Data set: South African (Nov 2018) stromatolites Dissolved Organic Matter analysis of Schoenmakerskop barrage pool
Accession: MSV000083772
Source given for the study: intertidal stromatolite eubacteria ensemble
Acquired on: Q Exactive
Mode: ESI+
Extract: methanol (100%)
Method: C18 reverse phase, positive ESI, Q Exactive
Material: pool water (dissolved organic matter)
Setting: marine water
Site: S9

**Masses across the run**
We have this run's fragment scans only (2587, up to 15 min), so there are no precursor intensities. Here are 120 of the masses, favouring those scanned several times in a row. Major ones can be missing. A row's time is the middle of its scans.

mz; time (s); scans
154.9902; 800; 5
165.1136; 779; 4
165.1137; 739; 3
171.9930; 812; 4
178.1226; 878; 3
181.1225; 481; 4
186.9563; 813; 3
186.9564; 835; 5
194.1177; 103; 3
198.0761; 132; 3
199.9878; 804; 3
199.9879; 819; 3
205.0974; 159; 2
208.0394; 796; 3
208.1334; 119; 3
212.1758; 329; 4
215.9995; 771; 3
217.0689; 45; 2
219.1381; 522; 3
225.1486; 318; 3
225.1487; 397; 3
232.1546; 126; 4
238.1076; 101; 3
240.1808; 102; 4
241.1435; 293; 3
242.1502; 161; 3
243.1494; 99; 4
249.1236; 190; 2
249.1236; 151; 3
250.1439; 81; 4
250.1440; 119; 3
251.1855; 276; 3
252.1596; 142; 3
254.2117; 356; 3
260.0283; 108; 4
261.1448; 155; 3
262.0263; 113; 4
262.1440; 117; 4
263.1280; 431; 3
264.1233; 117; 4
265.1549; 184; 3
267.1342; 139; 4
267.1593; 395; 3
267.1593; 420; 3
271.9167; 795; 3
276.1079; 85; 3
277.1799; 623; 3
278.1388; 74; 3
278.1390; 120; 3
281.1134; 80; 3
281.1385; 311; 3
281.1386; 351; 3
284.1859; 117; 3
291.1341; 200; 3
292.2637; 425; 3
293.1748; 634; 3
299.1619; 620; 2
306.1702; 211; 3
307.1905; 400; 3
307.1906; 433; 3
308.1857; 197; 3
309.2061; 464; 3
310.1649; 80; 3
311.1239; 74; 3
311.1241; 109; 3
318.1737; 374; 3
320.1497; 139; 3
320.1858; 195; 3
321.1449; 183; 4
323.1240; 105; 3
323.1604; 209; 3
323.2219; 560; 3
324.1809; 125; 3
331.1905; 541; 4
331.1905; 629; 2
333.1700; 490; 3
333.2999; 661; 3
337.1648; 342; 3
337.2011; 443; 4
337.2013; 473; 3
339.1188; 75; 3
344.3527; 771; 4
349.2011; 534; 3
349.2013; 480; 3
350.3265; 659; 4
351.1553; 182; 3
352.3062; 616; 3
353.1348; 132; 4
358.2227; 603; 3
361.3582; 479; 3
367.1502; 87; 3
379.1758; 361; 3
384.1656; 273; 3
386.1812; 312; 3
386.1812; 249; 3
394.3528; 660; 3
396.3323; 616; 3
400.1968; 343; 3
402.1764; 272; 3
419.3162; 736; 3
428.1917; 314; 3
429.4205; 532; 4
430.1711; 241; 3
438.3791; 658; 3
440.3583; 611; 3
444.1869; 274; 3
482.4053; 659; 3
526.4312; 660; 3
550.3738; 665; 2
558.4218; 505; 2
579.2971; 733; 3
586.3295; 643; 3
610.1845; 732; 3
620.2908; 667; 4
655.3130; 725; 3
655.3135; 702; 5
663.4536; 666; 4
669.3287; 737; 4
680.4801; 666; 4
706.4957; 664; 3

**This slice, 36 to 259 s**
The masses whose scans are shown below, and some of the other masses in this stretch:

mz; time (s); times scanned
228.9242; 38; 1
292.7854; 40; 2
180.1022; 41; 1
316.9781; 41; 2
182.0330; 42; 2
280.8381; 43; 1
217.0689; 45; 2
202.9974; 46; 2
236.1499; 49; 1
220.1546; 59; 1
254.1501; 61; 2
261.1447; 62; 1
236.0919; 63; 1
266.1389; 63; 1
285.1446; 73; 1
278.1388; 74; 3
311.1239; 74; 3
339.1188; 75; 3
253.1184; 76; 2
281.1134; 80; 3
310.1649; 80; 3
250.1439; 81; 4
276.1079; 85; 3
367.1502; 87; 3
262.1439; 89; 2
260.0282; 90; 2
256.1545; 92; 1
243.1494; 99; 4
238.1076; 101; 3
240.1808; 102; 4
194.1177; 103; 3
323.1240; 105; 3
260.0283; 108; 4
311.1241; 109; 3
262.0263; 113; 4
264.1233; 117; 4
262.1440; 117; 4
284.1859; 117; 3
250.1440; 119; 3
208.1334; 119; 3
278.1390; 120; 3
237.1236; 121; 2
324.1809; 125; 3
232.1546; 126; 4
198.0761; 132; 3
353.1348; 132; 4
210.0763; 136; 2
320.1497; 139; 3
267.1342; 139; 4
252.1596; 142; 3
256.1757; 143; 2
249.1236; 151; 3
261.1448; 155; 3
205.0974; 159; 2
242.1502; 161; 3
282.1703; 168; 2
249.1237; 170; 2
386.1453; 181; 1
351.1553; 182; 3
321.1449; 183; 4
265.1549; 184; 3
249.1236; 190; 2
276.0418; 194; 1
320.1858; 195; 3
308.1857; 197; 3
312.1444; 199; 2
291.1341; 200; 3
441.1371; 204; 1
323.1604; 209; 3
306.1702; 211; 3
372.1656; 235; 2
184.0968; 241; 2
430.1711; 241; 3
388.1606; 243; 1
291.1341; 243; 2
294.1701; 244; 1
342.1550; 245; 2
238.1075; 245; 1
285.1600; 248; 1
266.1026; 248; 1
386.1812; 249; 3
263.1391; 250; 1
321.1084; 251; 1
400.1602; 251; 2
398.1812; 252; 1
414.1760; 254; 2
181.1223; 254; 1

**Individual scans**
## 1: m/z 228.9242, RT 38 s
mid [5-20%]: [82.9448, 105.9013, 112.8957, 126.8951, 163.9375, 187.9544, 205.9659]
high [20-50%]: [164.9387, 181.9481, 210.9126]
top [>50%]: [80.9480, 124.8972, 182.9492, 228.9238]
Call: Reads as inorganic or metal-containing ion.

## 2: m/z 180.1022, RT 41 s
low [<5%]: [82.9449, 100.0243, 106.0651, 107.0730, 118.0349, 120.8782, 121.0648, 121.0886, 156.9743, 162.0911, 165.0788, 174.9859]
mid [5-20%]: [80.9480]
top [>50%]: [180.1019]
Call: Ion C10H14NO2+, likely [M+H]+ of C10H13NO2; structure open.

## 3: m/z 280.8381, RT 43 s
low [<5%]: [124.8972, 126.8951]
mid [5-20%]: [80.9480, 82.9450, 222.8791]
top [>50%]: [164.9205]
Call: Reads as inorganic or metal-containing ion.

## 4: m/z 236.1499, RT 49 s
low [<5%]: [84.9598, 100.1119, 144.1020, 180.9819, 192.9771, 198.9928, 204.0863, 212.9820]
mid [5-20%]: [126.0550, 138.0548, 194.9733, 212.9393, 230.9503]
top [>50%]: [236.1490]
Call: By mass alone: 144.1020 C7H14NO2+, 100.1119 C6H14N+.

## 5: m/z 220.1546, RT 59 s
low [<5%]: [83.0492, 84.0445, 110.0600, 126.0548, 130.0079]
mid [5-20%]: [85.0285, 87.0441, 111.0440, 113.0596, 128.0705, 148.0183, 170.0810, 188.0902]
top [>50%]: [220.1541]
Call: Ion C10H22NO4+, likely [M+H]+ of C10H21NO4; structure open.
Peak formulas, by exact mass: 220.1541 precursor | 113.0596 C6H9O2+ | 111.0440 C6H7O2+ | 110.0600 C6H8NO+ | 87.0441 C4H7O2+ | 85.0285 C4H5O2+ | 84.0445 C4H6NO+ | 83.0492 C5H7O+

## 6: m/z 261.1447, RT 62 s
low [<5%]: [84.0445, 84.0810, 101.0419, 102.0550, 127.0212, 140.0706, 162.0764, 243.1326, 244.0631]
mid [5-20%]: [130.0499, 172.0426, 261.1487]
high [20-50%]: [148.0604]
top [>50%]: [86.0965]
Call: Formula C11H20N2O5, ion [M+H]+. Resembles Leu-Glu (NC(CC(C)C)C(=O)NC(CCC(=O)O)C(=O)O) but not peak for peak; possibly an isomer. Alternative with the same formula: Isoleucylglutamate (CCC(C)C(N)C(=O)NC(CCC(=O)O)C(=O)O). Belongs to Organic acids and derivatives / Carboxylic acids and derivatives.
Peak formulas, by exact mass: 162.0764 C6H12NO4+ | 148.0604 C5H10NO4+ | 130.0499 C5H8NO3+ | 102.0550 C4H8NO2+ | 86.0965 C5H12N+ | 84.0810 C5H10N+ | 84.0445 C4H6NO+

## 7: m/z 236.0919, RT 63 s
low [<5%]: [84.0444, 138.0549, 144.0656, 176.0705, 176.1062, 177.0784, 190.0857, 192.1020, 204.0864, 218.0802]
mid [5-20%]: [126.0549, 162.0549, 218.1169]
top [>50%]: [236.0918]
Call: Composition C12H14NO4+; not identified further.
Peak formulas, by exact mass: 236.0918 precursor | 218.0802 C12H12NO3+ | 192.1020 C11H14NO2+ | 190.0857 C11H12NO2+ | 177.0784 C10H11NO2+• | 176.0705 C10H10NO2+ | 162.0549 C9H8NO2+ | 144.0656 C6H10NO3+ | 138.0549 C7H8NO2+ | 126.0549 C6H8NO2+ | 84.0444 C4H6NO+

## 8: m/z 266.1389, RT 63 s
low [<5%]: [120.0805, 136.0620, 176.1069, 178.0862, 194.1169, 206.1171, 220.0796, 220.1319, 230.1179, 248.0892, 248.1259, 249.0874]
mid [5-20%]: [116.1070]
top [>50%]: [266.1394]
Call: Composition C14H20NO4+; not identified further.
Peak formulas, by exact mass: 266.1394 precursor | 230.1179 C14H16NO2+ | 206.1171 C12H16NO2+ | 194.1169 C11H16NO2+ | 178.0862 C10H12NO2+ | 176.1069 C11H14NO+ | 120.0805 C8H10N+ | 116.1070 C6H14NO+

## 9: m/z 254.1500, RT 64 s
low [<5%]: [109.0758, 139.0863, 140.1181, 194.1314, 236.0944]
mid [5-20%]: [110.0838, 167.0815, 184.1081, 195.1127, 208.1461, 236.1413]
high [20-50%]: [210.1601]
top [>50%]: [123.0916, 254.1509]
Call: Ion C12H20N3O3+, likely [M+H]+ of C12H19N3O3; structure open. Class: Carboxylic acids and derivatives.
Peak formulas, by exact mass: 254.1509 precursor | 210.1601 C11H20N3O+ | 195.1127 C10H15N2O2+ | 184.1081 C8H14N3O2+ | 167.0815 C8H11N2O2+ | 140.1181 C7H14N3+ | 123.0916 C7H11N2+

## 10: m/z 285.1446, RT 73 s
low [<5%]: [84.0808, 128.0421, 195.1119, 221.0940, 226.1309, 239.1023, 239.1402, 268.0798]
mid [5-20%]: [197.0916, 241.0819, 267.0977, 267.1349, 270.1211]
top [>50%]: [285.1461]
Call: [M+H]+ of C13H20N2O5; a weak lead is Palythene, CC=CNC1=C(OC)C(=NCC(=O)O)CC(O)(CO)C1 or something close to it. Class: Carboxylic acids and derivatives.
Peak formulas, by exact mass: 285.1461 precursor | 270.1211 C12H18N2O5+• | 267.1349 C13H19N2O4+ | 241.0819 C10H13N2O5+ | 239.1023 C11H15N2O4+ | 226.1309 C11H18N2O3+• | 197.0916 C9H13N2O3+ | 195.1119 C10H15N2O2+ | 84.0808 C5H10N+
Structure candidates for C13H20N2O5 [M+H]+, most likely first: Palythene, CC=CNC1=C(OC)C(=NCC(=O)O)CC(O)(CO)C1, p=0.27 | other, p=0.73

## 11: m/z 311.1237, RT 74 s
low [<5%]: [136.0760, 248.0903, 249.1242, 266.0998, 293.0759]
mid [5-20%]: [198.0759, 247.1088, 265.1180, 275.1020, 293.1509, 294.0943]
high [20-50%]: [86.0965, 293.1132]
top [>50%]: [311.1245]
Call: Ion C14H19N2O6+, likely [M+H]+ of C14H18N2O6; structure open.
Peak formulas, by exact mass: 311.1245 precursor | 293.1132 C14H17N2O5+ | 275.1020 C14H15N2O4+ | 265.1180 C13H17N2O4+ | 249.1242 C13H17N2O3+ | 198.0759 C9H12NO4+ | 136.0760 C8H10NO+ | 86.0965 C5H12N+

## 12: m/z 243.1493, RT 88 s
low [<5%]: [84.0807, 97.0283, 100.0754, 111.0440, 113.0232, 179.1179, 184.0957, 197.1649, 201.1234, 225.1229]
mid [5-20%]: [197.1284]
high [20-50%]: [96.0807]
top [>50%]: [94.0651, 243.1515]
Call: Formula candidates: C15H19N2O+ 0.52. Top candidate: [M+H]+ of C15H18N2O. Assuming C15H19N2O+: fragment formulas: 179.1179 C10H15N2O+, 100.0754 C5H10NO+, 96.0807 C6H10N+, 94.0651 C6H8N+, 84.0807 C5H10N+.

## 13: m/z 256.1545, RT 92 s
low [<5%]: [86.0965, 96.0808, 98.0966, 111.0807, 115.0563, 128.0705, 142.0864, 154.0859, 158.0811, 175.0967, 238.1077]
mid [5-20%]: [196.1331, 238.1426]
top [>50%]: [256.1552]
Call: Composition C13H22NO4+; not identified further.
Peak formulas, by exact mass: 256.1552 precursor | 196.1331 C11H18NO2+ | 175.0967 C8H15O4+ | 158.0811 C7H12NO3+ | 154.0859 C8H12NO2+ | 142.0864 C7H12NO2+ | 128.0705 C6H10NO2+ | 111.0807 C7H11O+ | 98.0966 C6H12N+ | 96.0808 C6H10N+ | 86.0965 C5H12N+

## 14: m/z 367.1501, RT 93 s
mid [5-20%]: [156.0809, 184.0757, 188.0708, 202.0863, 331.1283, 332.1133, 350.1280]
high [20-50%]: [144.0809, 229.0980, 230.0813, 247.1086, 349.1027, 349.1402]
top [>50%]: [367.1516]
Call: Tentatively Tryptophan 2-C-mannoside, NC(Cc1c(C2OC(CO)C(O)C(O)C2O)[nH]c2ccccc12)C(=O)O (C17H22N2O7, [M+H]+).
Peak formulas, by exact mass: 367.1516 precursor | 349.1402 C17H21N2O6+ | 332.1133 C17H18NO6+ | 331.1283 C17H19N2O5+ | 247.1086 C13H15N2O3+ | 230.0813 C13H12NO3+ | 229.0980 C13H13N2O2+ | 202.0863 C12H12NO2+ | 188.0708 C11H10NO2+ | 184.0757 C12H10NO+ | 156.0809 C11H10N+ | 144.0809 C10H10N+
Structure candidates for C17H22N2O7 [M+H]+, most likely first: Tryptophan 2-C-mannoside, NC(Cc1c(C2OC(CO)C(O)C(O)C2O)[nH]c2ccccc12)C(=O)O, p=0.59 | O=C(O)C1Cc2c([nH]c3ccccc23)C(C(O)C(O)C(O)C(O)CO)N1, p=0.10 | 1-beta-D-Glucopyranosyl-L-tryptophan, NC(Cc1cn(C2OC(CO)C(O)C(O)C2O)c2ccccc12)C(=O)O, p=0.06 | other, p=0.25

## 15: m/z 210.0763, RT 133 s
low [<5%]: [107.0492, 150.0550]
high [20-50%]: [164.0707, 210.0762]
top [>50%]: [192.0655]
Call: Ion C10H12NO4+, likely [M+H]+ of C10H11NO4; structure open.
Peak formulas, by exact mass: 210.0762 precursor | 192.0655 C10H10NO3+ | 164.0707 C9H10NO2+
Structure candidates for C10H11NO4 [M+H]+, most likely first: 4-Hydroxyphenylacetylglycine, O=C(O)CNC(=O)Cc1ccc(O)cc1, p=0.13 | N-Formyl-tyrosine, O=CNC(Cc1ccc(O)cc1)C(=O)O, p=0.03 | other, p=0.84

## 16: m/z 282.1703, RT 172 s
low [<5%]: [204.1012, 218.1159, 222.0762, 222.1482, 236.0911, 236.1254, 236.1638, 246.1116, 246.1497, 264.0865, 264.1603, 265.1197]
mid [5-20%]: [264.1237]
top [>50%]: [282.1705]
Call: Ion C15H24NO4+, likely [M+H]+ of C15H23NO4; structure open.

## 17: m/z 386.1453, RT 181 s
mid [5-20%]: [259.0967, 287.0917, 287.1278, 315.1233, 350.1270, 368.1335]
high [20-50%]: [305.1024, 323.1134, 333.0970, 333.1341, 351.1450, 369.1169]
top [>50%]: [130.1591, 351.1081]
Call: Composition C17H24NO9+; not identified further.
Peak formulas, by exact mass: 369.1169 C17H21O9+ | 368.1335 C17H22NO8+ | 351.1081 C17H19O8+ | 333.0970 C17H17O7+ | 323.1134 C16H19O7+ | 305.1024 C16H17O6+ | 287.0917 C16H15O5+ | 259.0967 C15H15O4+

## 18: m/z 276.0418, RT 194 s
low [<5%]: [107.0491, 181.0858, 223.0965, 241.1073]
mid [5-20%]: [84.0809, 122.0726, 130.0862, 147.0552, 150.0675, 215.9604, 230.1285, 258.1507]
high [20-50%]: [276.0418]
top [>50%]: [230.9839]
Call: Precursor loses C2H7N to 230.9839. Formula candidates: C14H11ClNO3+ 0.17.

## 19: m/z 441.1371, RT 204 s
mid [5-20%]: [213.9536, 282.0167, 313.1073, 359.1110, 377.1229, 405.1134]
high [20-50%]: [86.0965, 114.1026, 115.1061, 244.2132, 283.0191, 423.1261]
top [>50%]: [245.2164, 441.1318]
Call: Precursor loses H2O to 423.1261. By mass alone: 114.1026 C5H12N3+, 86.0965 C5H12N+.

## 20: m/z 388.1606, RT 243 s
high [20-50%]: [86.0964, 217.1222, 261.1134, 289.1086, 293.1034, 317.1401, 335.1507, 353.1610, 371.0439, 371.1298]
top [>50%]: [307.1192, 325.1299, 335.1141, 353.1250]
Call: Ion formula probably C17H26NO9+. This ion alone may not settle the call.

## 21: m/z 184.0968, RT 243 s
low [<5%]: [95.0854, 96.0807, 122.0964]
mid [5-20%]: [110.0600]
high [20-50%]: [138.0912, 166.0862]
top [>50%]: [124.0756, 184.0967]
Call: Composition C9H14NO3+; not identified further.
Peak formulas, by exact mass: 184.0967 precursor | 166.0862 C9H12NO2+ | 138.0912 C8H12NO+ | 124.0756 C7H10NO+ | 110.0600 C6H8NO+

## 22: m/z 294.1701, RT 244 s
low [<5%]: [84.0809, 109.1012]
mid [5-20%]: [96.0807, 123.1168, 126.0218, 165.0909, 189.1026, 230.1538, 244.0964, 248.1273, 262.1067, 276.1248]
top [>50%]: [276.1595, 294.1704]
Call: Composition C16H24NO4+; not identified further.
Peak formulas, by exact mass: 294.1704 precursor | 276.1595 C16H22NO3+ | 248.1273 C14H18NO3+ | 230.1538 C15H20NO+ | 165.0909 C10H13O2+ | 123.1168 C9H15+ | 109.1012 C8H13+ | 96.0807 C6H10N+ | 84.0809 C5H10N+

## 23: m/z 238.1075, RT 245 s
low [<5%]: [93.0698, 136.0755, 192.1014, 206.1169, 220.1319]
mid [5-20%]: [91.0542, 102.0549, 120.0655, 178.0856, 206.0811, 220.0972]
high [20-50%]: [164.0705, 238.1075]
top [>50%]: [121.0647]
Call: Ion C12H16NO4+, likely [M+H]+ of C12H15NO4; structure open.
Peak formulas, by exact mass: 238.1075 precursor | 220.0972 C12H14NO3+ | 206.0811 C11H12NO3+ | 178.0856 C10H12NO2+ | 164.0705 C9H10NO2+ | 121.0647 C8H9O+ | 120.0655 C4H10NO3+ | 102.0549 C4H8NO2+ | 93.0698 C7H9+ | 91.0542 C7H7+
Structure candidates for C12H15NO4 [M+H]+, most likely first: CC(C(=O)O)C(=O)NCCc1ccc(O)cc1, p=0.13 | 4-[2-(4-hydroxyphenyl)ethylamino]-4-oxobutanoic acid, O=C(O)CCC(=O)NCCc1ccc(O)cc1, p=0.03 | other, p=0.84

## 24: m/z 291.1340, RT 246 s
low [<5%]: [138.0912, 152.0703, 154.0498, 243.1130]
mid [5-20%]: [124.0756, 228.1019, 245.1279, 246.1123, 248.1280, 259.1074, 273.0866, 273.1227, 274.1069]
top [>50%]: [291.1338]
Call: Composition C15H19N2O4+; not identified further.
Peak formulas, by exact mass: 291.1338 precursor | 274.1069 C15H16NO4+ | 273.1227 C15H17N2O3+ | 259.1074 C14H15N2O3+ | 248.1280 C14H18NO3+ | 246.1123 C14H16NO3+ | 245.1279 C14H17N2O2+ | 243.1130 C14H15N2O2+ | 228.1019 C14H14NO2+ | 154.0498 C7H8NO3+ | 152.0703 C8H10NO2+ | 138.0912 C8H12NO+ | 124.0756 C7H10NO+

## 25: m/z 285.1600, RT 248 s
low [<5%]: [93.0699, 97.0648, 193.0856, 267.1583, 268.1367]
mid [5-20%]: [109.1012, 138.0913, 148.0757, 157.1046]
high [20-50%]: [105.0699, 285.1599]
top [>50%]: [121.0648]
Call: Ion C17H21N2O2+, likely [M+H]+ of C17H20N2O2; structure open.
Peak formulas, by exact mass: 285.1599 precursor | 148.0757 C9H10NO+ | 138.0913 C8H12NO+ | 121.0648 C8H9O+ | 109.1012 C8H13+ | 105.0699 C8H9+

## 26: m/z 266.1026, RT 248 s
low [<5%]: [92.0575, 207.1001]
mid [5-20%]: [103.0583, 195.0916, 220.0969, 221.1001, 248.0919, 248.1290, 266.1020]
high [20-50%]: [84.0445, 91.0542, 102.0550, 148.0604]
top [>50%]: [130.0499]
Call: N-Phenylacetylglutamic acid, C13H15NO5, [M+H]+, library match (level 2). SMILES c1cccc(CC(=O)NC(CCC(=O)O)C(=O)O)c1. Compound class: Organic acids and derivatives > Carboxylic acids and derivatives.
Peak formulas, by exact mass: 266.1020 precursor | 220.0969 C12H14NO3+ | 148.0604 C5H10NO4+ | 130.0499 C5H8NO3+ | 102.0550 C4H8NO2+ | 91.0542 C7H7+ benzyl/tropylium | 84.0445 C4H6NO+

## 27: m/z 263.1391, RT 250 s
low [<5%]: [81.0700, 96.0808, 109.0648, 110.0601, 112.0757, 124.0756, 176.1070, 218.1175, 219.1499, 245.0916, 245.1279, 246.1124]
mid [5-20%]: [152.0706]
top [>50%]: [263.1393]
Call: Ion formula probably C14H19N2O3+. This ion alone may not settle the call.
Peak formulas, by exact mass: 263.1393 precursor | 246.1124 C14H16NO3+ | 245.1279 C14H17N2O2+ | 219.1499 C13H19N2O+ | 218.1175 C13H16NO2+ | 176.1070 C11H14NO+ | 152.0706 C8H10NO2+ | 124.0756 C7H10NO+ | 112.0757 C6H10NO+ | 110.0601 C6H8NO+ | 109.0648 C7H9O+ | 96.0808 C6H10N+ | 81.0700 C6H9+

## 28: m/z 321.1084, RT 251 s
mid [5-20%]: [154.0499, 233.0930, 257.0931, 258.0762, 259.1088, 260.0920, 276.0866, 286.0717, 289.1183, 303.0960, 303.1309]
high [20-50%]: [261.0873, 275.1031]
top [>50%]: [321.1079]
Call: Composition C15H17N2O6+; not identified further.
Peak formulas, by exact mass: 321.1079 precursor | 286.0717 C15H12NO5+ | 276.0866 C14H14NO5+ | 275.1031 C14H15N2O4+ | 261.0873 C13H13N2O4+ | 260.0920 C14H14NO4+ | 258.0762 C14H12NO4+ | 233.0930 C12H13N2O3+ | 154.0499 C7H8NO3+

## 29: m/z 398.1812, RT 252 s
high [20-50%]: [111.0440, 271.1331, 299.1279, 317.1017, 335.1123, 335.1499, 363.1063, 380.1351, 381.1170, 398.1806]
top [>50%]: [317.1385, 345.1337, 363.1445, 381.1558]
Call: Ion C19H28NO8+, likely [M+NH4]+ of C19H24O8; structure open.
Peak formulas, by exact mass: 398.1806 precursor | 363.1445 C19H23O7+ | 345.1337 C19H21O6+ | 335.1123 C17H19O7+ | 317.1385 C18H21O5+ | 317.1017 C17H17O6+ | 299.1279 C18H19O4+ | 271.1331 C17H19O3+ | 111.0440 C6H7O2+

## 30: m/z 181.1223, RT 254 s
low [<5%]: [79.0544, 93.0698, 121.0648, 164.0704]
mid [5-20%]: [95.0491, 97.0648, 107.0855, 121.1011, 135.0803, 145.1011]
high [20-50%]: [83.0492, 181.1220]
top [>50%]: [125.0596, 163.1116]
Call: Ion C11H17O2+, likely [M+H]+ of C11H16O2; structure open.
Peak formulas, by exact mass: 181.1220 precursor | 163.1116 C11H15O+ | 145.1011 C11H13+ | 135.0803 C9H11O+ | 125.0596 C7H9O2+ | 121.1011 C9H13+ | 107.0855 C8H11+ | 97.0648 C6H9O+ | 95.0491 C6H7O+ | 93.0698 C7H9+ | 83.0492 C5H7O+ | 79.0544 C6H7+
Structure candidates for C11H16O2 [M+H]+, most likely first: 3-methyl-1-(7-oxabicyclo[2.2.1]heptan-2-yl)but-2-en-1-one, CC(C)=CC(=O)C1CC2CCC1O2, p=0.10 | 2,2-dimethyl-5,6,7,8-tetrahydro-3H-chromen-4-one, CC1(C)CC(=O)C2=C(CCCC2)O1, p=0.06 | CC(C)=CC(=O)CC1CCCC1=O (in silico), p=0.03 | other, p=0.81

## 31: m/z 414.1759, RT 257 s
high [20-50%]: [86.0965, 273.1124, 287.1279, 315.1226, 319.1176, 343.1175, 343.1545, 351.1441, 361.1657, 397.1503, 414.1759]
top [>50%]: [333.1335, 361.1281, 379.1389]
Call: Composition C19H28NO9+; not identified further.
Peak formulas, by exact mass: 414.1759 precursor | 397.1503 C19H25O9+ | 379.1389 C19H23O8+ | 361.1281 C19H21O7+ | 351.1441 C18H23O7+ | 343.1175 C19H19O6+ | 333.1335 C18H21O6+ | 319.1176 C17H19O6+ | 315.1226 C18H19O5+ | 287.1279 C17H19O4+ | 273.1124 C16H17O4+

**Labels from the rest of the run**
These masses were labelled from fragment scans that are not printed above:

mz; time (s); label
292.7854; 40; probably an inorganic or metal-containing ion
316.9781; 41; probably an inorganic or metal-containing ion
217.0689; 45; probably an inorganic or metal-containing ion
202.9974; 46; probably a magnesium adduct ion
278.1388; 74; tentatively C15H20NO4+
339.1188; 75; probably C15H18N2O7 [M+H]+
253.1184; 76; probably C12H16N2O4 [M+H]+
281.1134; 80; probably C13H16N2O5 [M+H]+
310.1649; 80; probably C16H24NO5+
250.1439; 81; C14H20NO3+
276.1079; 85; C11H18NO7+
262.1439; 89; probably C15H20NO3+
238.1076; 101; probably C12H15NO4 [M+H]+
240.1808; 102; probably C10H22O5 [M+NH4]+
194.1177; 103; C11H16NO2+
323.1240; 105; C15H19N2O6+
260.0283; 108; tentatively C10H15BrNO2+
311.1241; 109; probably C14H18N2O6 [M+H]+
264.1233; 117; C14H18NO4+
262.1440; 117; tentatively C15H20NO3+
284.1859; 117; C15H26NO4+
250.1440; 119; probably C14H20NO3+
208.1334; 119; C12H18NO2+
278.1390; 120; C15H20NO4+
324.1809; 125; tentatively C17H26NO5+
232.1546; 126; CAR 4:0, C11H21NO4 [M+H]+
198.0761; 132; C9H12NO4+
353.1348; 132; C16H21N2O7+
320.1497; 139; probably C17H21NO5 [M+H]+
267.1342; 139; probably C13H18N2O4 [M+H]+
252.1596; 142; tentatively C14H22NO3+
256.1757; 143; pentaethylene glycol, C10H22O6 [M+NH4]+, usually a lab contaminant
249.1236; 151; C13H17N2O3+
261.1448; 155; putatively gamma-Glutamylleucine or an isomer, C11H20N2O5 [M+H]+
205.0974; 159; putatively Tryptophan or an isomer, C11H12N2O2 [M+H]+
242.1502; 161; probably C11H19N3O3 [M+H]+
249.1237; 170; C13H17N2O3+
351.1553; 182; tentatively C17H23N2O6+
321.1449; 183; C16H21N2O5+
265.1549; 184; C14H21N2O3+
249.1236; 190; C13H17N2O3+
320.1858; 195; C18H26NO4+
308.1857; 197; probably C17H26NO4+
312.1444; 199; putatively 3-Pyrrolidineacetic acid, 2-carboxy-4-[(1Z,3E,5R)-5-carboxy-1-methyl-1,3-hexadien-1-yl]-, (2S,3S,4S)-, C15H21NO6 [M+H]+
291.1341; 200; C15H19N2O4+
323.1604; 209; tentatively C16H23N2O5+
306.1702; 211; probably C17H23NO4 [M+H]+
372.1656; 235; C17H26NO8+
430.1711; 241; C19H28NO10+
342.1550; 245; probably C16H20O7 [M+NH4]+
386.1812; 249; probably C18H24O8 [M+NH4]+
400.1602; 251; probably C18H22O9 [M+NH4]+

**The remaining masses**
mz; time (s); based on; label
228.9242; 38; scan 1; probably an inorganic or metal-containing ion
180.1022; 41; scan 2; probably C10H13NO2 [M+H]+
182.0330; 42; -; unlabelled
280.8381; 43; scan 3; probably an inorganic or metal-containing ion
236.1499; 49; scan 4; unlabelled
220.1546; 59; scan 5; probably C10H21NO4 [M+H]+
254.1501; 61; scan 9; probably C12H19N3O3 [M+H]+
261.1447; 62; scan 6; tentatively Leu-Glu or an isomer, C11H20N2O5 [M+H]+
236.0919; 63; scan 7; C12H14NO4+
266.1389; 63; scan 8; C14H20NO4+
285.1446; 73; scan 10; tentatively Palythene or an isomer, C13H20N2O5 [M+H]+
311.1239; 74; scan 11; probably C14H18N2O6 [M+H]+
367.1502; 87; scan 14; tentatively Tryptophan 2-C-mannoside, C17H22N2O7 [M+H]+
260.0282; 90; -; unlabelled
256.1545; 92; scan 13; C13H22NO4+
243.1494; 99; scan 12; unlabelled
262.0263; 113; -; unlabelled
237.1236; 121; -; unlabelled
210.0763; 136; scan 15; probably C10H11NO4 [M+H]+
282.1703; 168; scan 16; probably C15H23NO4 [M+H]+
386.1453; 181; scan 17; C17H24NO9+
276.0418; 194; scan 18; unlabelled
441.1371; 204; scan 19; unlabelled
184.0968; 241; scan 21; C9H14NO3+
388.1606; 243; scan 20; tentatively C17H26NO9+
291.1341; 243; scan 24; C15H19N2O4+
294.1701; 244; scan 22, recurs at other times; C16H24NO4+ (perhaps background, or a peak's tail)
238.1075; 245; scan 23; probably C12H15NO4 [M+H]+
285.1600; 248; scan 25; probably C17H20N2O2 [M+H]+
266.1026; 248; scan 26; putatively N-Phenylacetylglutamic acid, C13H15NO5 [M+H]+
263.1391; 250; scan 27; tentatively C14H19N2O3+
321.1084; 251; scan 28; C15H17N2O6+
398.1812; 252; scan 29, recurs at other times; probably C19H24O8 [M+NH4]+ (perhaps background, or a peak's tail)
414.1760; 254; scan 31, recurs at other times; C19H28NO9+ (perhaps background, or a peak's tail)
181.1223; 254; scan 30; probably C11H16O2 [M+H]+